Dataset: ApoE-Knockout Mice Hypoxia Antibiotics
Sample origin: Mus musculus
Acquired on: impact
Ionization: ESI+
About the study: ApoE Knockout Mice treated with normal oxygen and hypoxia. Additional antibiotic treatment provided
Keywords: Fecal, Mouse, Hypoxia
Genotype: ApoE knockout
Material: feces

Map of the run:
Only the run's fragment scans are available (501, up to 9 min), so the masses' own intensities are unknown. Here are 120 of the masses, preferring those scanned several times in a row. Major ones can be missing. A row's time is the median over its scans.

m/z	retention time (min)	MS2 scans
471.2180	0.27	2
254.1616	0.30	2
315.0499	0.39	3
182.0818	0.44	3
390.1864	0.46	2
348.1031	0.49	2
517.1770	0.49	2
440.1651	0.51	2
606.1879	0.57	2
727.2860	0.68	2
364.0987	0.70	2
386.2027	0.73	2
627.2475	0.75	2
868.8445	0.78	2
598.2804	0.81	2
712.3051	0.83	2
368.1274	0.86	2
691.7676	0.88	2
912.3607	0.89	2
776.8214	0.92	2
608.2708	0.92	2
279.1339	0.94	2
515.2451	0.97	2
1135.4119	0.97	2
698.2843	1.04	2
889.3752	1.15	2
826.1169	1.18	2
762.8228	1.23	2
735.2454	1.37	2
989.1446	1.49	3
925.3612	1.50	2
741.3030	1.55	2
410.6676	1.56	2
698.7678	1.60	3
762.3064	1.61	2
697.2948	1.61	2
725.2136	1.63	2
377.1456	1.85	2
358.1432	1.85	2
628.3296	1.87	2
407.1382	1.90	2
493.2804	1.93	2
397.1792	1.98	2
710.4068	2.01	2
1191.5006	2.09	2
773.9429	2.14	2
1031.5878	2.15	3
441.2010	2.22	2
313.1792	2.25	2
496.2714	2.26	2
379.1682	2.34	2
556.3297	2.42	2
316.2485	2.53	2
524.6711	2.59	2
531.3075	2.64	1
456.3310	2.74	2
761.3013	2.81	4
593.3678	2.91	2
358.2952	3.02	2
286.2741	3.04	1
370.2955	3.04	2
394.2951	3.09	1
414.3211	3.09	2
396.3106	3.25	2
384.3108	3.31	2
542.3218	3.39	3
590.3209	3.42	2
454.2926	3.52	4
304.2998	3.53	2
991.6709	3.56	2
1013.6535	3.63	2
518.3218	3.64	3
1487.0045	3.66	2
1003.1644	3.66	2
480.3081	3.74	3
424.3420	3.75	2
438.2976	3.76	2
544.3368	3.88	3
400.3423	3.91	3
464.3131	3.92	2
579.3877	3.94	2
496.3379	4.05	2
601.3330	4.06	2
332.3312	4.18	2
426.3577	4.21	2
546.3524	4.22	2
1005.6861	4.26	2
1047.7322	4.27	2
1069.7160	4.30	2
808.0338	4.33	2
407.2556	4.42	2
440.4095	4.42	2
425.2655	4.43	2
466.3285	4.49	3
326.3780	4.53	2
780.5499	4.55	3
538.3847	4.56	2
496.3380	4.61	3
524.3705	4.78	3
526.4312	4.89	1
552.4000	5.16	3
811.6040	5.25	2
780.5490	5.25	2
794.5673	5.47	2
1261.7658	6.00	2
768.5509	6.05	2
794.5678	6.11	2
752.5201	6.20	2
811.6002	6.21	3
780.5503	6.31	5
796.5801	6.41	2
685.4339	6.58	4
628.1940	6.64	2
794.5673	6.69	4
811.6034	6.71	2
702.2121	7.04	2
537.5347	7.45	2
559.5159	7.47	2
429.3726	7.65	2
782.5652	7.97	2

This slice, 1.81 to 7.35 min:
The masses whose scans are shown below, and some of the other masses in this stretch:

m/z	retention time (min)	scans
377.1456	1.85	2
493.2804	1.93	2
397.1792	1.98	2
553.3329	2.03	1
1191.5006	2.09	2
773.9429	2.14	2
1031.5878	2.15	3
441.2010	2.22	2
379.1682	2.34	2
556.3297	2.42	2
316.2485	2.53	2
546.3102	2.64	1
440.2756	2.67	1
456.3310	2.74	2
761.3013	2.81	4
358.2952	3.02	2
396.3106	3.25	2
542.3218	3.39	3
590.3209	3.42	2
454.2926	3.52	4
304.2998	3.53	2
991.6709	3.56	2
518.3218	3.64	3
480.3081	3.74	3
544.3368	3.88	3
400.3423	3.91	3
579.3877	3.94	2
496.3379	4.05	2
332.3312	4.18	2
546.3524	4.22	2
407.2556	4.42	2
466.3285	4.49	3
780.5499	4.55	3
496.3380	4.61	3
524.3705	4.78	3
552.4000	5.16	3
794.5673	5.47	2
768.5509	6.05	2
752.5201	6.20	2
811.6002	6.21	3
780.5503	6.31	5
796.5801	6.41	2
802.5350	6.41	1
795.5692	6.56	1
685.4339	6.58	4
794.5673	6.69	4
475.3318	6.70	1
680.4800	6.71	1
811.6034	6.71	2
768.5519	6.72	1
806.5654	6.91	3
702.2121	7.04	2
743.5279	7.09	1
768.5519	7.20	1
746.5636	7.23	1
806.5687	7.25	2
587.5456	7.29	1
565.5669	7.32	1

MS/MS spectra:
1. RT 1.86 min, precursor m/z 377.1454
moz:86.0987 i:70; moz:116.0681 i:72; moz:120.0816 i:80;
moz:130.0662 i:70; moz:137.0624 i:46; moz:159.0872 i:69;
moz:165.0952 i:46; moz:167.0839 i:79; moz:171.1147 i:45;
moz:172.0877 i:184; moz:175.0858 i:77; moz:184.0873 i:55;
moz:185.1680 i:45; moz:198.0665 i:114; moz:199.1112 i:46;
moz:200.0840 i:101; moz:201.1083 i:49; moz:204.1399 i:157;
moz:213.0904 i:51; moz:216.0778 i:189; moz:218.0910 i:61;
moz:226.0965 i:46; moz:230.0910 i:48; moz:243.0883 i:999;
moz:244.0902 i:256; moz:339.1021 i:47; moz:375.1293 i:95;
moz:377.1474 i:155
Fragment formulas: 216.0778 C11H10N3O2+, 204.1399 C13H18NO+, 198.0665 C11H8N3O+, 172.0877 C10H10N3+. Composition C17H21N4O6+; not identified further.

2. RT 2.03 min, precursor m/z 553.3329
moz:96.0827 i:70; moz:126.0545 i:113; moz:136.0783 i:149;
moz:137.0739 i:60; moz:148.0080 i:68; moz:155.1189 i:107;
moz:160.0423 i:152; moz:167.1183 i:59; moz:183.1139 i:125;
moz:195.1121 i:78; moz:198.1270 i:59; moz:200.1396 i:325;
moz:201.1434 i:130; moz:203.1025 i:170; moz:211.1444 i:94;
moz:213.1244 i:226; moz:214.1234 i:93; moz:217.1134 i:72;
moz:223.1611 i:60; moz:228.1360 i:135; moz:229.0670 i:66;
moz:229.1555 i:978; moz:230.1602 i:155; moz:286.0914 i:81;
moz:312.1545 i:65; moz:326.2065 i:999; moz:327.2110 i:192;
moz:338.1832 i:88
Assigned product ions: 229.1555 C11H21N2O3+, 213.1244 C10H17N2O3+, 200.1396 C9H18N3O2+, 183.1139 C9H15N2O2+. Likely formula C26H44N6O7 ([M+H]+, ion C26H45N6O7+). Likely class: Polypeptides.

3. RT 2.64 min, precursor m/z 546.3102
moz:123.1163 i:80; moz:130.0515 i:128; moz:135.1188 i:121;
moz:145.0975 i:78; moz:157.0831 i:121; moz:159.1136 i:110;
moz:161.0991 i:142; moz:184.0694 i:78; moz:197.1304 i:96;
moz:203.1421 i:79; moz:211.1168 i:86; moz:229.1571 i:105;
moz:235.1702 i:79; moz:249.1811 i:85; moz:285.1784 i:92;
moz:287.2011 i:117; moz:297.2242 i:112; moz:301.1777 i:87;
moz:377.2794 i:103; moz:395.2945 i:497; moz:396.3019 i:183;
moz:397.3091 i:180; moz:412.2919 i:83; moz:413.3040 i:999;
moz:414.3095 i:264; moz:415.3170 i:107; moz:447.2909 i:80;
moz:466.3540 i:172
Composition C27H48NO8S+; not identified further. This ion alone may not settle the call.

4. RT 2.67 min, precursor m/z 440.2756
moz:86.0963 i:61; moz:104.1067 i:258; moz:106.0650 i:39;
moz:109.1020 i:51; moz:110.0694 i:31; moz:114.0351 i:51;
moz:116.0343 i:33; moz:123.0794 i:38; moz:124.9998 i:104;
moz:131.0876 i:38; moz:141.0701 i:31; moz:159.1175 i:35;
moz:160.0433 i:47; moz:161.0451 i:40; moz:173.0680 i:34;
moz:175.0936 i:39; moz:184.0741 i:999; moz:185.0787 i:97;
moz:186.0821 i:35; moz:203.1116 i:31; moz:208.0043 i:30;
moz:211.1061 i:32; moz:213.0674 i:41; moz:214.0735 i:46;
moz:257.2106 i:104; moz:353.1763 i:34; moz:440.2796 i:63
Assigned product ions: 257.2106 C15H29O3+, 124.9998 C2H6O4P+, 104.1067 C5H14NO+, 86.0963 C5H12N+. Fragments are those of a lysophosphatidylcholine. Mass fits LPC 12:0, C20H42NO7P, as [M+H]+. The spectrum gives chain length, not branching or attachment site.

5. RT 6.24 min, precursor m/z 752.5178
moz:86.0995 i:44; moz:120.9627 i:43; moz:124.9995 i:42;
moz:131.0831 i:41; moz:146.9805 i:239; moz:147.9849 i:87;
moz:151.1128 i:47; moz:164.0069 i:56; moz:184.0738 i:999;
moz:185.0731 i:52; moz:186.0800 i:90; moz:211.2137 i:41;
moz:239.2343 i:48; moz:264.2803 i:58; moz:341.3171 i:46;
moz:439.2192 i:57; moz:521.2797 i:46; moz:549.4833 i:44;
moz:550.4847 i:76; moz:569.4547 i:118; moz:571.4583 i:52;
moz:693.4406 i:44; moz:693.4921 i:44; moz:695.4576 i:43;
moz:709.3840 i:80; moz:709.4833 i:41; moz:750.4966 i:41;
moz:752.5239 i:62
Probably PC 34:5, C42H74NO8P, as [M+H]+.

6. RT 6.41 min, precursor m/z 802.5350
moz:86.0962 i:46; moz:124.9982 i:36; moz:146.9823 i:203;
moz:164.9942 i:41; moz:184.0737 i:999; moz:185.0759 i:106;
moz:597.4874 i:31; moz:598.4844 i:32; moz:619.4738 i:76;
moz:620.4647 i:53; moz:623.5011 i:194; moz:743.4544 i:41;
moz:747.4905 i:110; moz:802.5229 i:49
Fragment formulas: 747.4905 C43H72O8P+, 164.9942 C4H6O5P+, 86.0962 C5H12N+. Probably PC 38:8, C46H76NO8P, as [M+H]+.

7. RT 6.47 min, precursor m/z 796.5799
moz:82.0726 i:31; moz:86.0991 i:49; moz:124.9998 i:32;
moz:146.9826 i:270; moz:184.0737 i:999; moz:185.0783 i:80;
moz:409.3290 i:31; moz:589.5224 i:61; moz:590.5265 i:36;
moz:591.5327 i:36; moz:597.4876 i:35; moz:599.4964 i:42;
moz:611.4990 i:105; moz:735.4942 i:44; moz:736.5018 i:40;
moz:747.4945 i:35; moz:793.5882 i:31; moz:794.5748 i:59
Fragment formulas: 589.5224 C38H69O4+, 146.9826 C4H4O4P+. Tentative composition C45H83NO8P+.

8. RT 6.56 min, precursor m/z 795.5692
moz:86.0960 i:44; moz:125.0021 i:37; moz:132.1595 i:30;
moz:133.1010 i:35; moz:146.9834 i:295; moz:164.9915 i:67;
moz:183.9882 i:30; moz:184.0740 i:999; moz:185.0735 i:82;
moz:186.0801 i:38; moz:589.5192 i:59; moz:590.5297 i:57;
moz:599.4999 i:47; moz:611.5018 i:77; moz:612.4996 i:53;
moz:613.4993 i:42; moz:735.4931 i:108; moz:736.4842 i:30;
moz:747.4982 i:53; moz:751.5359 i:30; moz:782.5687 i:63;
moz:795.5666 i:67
Tentatively the lipid PC 36:6 (C44H76NO8P, [M+NH4]+). A better scan would help confirm this.

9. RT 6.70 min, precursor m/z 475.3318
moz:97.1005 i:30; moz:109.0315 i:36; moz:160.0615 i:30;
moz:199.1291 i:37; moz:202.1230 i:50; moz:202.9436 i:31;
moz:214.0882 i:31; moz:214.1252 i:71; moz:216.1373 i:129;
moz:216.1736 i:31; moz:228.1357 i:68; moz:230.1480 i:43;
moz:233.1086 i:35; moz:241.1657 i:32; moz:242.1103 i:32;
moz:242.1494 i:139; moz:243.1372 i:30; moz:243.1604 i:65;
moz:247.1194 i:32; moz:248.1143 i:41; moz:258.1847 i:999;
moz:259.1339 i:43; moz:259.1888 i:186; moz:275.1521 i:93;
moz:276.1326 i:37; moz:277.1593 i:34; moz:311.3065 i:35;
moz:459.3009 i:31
Tentative composition C31H43N2O2+. A better scan would help confirm this.

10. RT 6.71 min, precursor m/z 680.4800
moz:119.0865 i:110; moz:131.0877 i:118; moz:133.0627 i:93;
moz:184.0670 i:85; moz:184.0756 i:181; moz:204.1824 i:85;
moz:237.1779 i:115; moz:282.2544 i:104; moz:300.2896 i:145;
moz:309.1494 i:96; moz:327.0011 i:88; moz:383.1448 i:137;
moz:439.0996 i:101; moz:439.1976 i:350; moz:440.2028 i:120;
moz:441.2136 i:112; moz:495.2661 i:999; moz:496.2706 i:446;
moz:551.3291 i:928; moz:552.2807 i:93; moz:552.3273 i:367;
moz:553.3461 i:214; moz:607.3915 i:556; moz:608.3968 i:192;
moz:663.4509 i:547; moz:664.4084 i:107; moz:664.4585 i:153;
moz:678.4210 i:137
Tentative composition C42H67NO4P+. A better scan would help confirm this.

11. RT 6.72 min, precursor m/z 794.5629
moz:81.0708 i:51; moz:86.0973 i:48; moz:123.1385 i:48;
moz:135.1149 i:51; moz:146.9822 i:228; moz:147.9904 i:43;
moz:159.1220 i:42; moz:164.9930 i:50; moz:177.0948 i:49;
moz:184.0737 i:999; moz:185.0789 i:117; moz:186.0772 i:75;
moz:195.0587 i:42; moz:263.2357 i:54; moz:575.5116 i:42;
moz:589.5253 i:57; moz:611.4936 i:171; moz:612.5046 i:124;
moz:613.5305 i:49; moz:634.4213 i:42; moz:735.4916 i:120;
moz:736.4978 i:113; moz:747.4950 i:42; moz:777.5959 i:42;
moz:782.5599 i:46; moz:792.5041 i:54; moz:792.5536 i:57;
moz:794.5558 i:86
Tentative composition C45H81NO8P+.

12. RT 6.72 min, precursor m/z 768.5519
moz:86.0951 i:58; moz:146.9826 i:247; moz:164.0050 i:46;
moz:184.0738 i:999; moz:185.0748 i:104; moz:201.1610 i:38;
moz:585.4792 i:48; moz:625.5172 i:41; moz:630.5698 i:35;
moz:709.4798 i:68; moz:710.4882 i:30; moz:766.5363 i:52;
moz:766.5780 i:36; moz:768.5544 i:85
Peaks explained: 709.4798 C40H70O8P+, 146.9826 C4H4O4P+, 86.0951 C5H12N+. Tentative composition C43H79NO8P+.

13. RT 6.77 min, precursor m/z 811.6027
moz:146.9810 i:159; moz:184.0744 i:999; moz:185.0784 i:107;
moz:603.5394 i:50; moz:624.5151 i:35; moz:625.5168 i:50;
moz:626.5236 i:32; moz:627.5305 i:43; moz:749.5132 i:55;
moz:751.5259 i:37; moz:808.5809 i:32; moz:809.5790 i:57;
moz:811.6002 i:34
Tentatively the lipid PC 38:4 (C46H84NO8P, [M+H]+). The selected precursor is its M+1 isotope peak.

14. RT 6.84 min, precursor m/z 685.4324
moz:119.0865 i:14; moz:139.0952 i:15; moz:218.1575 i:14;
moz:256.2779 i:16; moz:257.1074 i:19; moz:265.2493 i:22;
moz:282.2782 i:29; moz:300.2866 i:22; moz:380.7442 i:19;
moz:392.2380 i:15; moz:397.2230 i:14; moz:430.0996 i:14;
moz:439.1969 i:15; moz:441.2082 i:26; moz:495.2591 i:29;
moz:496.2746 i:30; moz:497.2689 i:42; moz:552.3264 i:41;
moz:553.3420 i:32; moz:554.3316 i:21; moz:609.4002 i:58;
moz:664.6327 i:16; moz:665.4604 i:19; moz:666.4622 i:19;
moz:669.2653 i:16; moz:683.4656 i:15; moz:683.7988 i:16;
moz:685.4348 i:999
Tentative composition C42H63NaO4P+. This ion alone may not settle the call.

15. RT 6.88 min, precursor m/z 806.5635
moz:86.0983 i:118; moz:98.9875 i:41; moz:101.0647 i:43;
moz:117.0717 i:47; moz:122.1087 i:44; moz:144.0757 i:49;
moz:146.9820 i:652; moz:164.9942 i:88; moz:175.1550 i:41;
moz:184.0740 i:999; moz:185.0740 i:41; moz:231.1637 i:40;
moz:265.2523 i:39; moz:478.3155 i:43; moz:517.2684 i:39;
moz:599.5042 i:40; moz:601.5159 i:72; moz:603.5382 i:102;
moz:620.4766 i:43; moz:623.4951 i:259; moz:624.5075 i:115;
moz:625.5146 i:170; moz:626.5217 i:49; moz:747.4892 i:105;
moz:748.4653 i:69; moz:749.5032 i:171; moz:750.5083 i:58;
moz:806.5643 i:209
Assigned ions: 747.4892 C43H72O8P+, 86.0983 C5H12N+. Likely formula C46H80NO8P ([M+H]+, ion C46H81NO8P+).

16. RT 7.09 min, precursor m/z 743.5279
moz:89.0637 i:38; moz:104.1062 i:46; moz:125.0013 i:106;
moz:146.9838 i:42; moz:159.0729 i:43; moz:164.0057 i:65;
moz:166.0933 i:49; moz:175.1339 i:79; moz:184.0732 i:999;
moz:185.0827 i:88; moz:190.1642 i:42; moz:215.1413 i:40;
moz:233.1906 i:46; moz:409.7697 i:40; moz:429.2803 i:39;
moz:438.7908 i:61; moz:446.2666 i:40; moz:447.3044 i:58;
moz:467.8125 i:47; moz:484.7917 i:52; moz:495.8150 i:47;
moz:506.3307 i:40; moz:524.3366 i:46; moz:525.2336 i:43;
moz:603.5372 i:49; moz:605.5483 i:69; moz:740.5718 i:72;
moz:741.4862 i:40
Tentatively the lipid PC 32:4 (C40H72NO8P, [M+NH4]+). A better scan would help confirm this.

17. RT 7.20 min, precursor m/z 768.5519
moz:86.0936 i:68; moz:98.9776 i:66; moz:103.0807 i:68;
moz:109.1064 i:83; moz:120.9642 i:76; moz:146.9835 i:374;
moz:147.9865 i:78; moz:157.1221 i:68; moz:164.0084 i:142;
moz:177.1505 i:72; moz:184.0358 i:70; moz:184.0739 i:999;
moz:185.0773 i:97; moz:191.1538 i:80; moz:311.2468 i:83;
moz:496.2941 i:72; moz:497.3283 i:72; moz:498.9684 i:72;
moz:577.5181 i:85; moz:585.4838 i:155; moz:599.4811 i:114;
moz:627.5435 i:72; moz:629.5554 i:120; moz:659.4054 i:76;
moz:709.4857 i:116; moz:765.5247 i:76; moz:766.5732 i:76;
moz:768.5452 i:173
Peaks explained: 709.4857 C40H70O8P+, 629.5554 C41H73O4+, 146.9835 C4H4O4P+. Tentative composition C43H79NO8P+.

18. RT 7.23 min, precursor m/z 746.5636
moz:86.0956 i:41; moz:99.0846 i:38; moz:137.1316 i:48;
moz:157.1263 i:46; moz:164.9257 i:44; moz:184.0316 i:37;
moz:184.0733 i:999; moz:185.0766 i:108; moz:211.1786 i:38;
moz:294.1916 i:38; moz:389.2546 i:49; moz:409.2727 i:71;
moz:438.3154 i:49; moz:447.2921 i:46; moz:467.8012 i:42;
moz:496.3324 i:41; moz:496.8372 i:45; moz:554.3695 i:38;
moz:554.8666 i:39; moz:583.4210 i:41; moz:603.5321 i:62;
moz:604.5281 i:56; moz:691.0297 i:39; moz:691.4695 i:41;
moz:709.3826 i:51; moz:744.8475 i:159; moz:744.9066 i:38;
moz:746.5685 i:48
Fragments: 184.0733 C5H15NO4P+, 137.1316 C10H17+, 86.0956 C5H12N+. Likely formula C41H80NO8P ([M+H]+, ion C41H81NO8P+).

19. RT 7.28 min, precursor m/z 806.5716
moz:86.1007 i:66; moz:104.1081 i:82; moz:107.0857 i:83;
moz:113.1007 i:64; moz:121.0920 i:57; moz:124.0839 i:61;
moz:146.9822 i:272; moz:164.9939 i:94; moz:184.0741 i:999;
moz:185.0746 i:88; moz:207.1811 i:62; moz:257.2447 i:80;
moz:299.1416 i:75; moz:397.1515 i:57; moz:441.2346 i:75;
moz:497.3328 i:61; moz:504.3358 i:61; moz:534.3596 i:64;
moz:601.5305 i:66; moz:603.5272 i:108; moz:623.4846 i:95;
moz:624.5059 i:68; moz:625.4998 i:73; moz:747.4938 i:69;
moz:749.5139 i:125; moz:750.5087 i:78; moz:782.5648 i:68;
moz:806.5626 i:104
Assigned product ions: 750.5087 C42H73NO8P+, 749.5139 C43H74O8P+, 257.2447 C16H33O2+, 164.9939 C4H6O5P+, 107.0857 C8H11+, 104.1081 C5H14NO+. Likely formula C46H80NO8P ([M+H]+, ion C46H81NO8P+). Likely class: Glycerophospholipids.

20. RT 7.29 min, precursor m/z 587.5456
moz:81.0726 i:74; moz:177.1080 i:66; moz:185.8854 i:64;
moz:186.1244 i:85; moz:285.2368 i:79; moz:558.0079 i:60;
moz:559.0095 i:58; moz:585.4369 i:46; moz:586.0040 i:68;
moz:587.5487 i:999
Composition C36H72N2NaO2+; not identified further. This ion alone may not settle the call.

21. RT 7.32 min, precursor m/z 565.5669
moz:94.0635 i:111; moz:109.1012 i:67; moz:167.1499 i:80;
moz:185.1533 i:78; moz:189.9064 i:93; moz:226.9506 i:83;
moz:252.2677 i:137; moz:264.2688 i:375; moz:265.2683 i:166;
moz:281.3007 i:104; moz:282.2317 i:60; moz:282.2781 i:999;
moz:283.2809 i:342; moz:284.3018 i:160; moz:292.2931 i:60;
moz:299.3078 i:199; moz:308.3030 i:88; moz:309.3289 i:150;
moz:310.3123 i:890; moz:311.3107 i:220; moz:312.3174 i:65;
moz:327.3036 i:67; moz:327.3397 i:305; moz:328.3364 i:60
Peaks explained: 310.3123 C20H40NO+, 282.2781 C18H36NO+, 264.2688 C18H34N+. [M+H]+ of C36H72N2O2; probably N-[2-(hexadecanoylamino)ethyl]octadecanamide, CCCCCCCCCCCCCCCCCC(=O)NCCNC(=O)CCCCCCCCCCCCCCC or a near isomer.

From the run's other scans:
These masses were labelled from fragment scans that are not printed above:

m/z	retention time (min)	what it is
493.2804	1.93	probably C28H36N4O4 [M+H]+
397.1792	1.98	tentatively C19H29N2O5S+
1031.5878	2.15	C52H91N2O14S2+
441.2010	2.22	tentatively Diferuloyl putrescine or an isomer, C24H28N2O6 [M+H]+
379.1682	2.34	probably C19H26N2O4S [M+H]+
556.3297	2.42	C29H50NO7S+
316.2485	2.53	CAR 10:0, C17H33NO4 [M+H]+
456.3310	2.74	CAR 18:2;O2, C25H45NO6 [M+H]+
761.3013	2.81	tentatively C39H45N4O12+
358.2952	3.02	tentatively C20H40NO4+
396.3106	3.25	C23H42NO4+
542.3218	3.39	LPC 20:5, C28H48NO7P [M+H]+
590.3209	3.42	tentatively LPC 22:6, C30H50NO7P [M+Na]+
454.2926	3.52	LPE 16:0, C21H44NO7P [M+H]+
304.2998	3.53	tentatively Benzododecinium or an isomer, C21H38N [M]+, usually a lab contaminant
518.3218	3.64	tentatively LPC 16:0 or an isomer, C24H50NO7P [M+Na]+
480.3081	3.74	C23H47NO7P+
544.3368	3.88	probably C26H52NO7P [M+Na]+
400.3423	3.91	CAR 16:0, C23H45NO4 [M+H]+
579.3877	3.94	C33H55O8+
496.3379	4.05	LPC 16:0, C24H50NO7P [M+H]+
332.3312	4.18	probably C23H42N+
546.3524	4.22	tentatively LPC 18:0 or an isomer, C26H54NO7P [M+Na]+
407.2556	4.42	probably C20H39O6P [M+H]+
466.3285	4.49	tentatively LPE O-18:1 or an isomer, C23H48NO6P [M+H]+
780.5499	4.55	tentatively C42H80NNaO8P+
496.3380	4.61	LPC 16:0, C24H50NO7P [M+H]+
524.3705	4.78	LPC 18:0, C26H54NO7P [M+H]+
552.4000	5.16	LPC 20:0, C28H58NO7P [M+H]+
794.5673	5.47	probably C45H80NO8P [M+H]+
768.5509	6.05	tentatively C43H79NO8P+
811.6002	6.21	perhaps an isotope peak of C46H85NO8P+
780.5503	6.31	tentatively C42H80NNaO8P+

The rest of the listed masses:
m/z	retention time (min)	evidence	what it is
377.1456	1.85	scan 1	C17H21N4O6+
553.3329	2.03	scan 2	probably C26H44N6O7 [M+H]+
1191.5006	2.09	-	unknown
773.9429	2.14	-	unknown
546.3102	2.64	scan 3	probably C27H48NO8S+
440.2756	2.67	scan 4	LPC 12:0, C20H42NO7P [M+H]+
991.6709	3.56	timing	probably [2M+H]+ of the molecule that gives 518.3218 (tentatively LPC 16:0 or an isomer)
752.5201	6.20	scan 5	likely PC 34:5, C42H74NO8P [M+H]+
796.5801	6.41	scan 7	tentatively C45H83NO8P+
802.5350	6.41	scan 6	likely PC 38:8, C46H76NO8P [M+H]+
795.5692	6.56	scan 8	tentatively PC 36:6, C44H76NO8P [M+NH4]+
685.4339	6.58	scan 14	tentatively C42H63NaO4P+
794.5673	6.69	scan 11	tentatively C45H81NO8P+
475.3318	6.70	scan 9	tentatively C31H43N2O2+
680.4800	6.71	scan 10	tentatively C42H67NO4P+
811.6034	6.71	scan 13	perhaps an isotope peak of C46H85NO8P+
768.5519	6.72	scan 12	tentatively C43H79NO8P+
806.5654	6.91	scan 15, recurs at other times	probably C46H80NO8P [M+H]+ (perhaps background, or a peak's tail)
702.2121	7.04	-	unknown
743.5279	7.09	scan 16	tentatively PC 32:4, C40H72NO8P [M+NH4]+
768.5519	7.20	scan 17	tentatively C43H79NO8P+
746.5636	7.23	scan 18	probably C41H80NO8P [M+H]+
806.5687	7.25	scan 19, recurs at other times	probably C46H80NO8P [M+H]+ (perhaps background, or a peak's tail)
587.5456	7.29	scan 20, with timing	probably [M+Na]+ of the molecule that gives 565.5669 (likely N-[2-(hexadecanoylamino)ethyl]octadecanamide or an isomer), usually a lab contaminant
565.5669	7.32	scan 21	likely N-[2-(hexadecanoylamino)ethyl]octadecanamide or an isomer, C36H72N2O2 [M+H]+, usually a lab contaminant

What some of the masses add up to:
- At 3.64 min, 2 masses probably come from one molecule, tentatively LPC 16:0 or an isomer (C24H50NO7P): 518.3218 [M+Na]+ and 991.6709 [2M+H]+.
- At 7.32 min, 2 masses probably come from one molecule, likely N-[2-(hexadecanoylamino)ethyl]octadecanamide or an isomer (C36H72N2O2), usually a lab contaminant: 565.5669 [M+H]+ and 587.5456 [M+Na]+.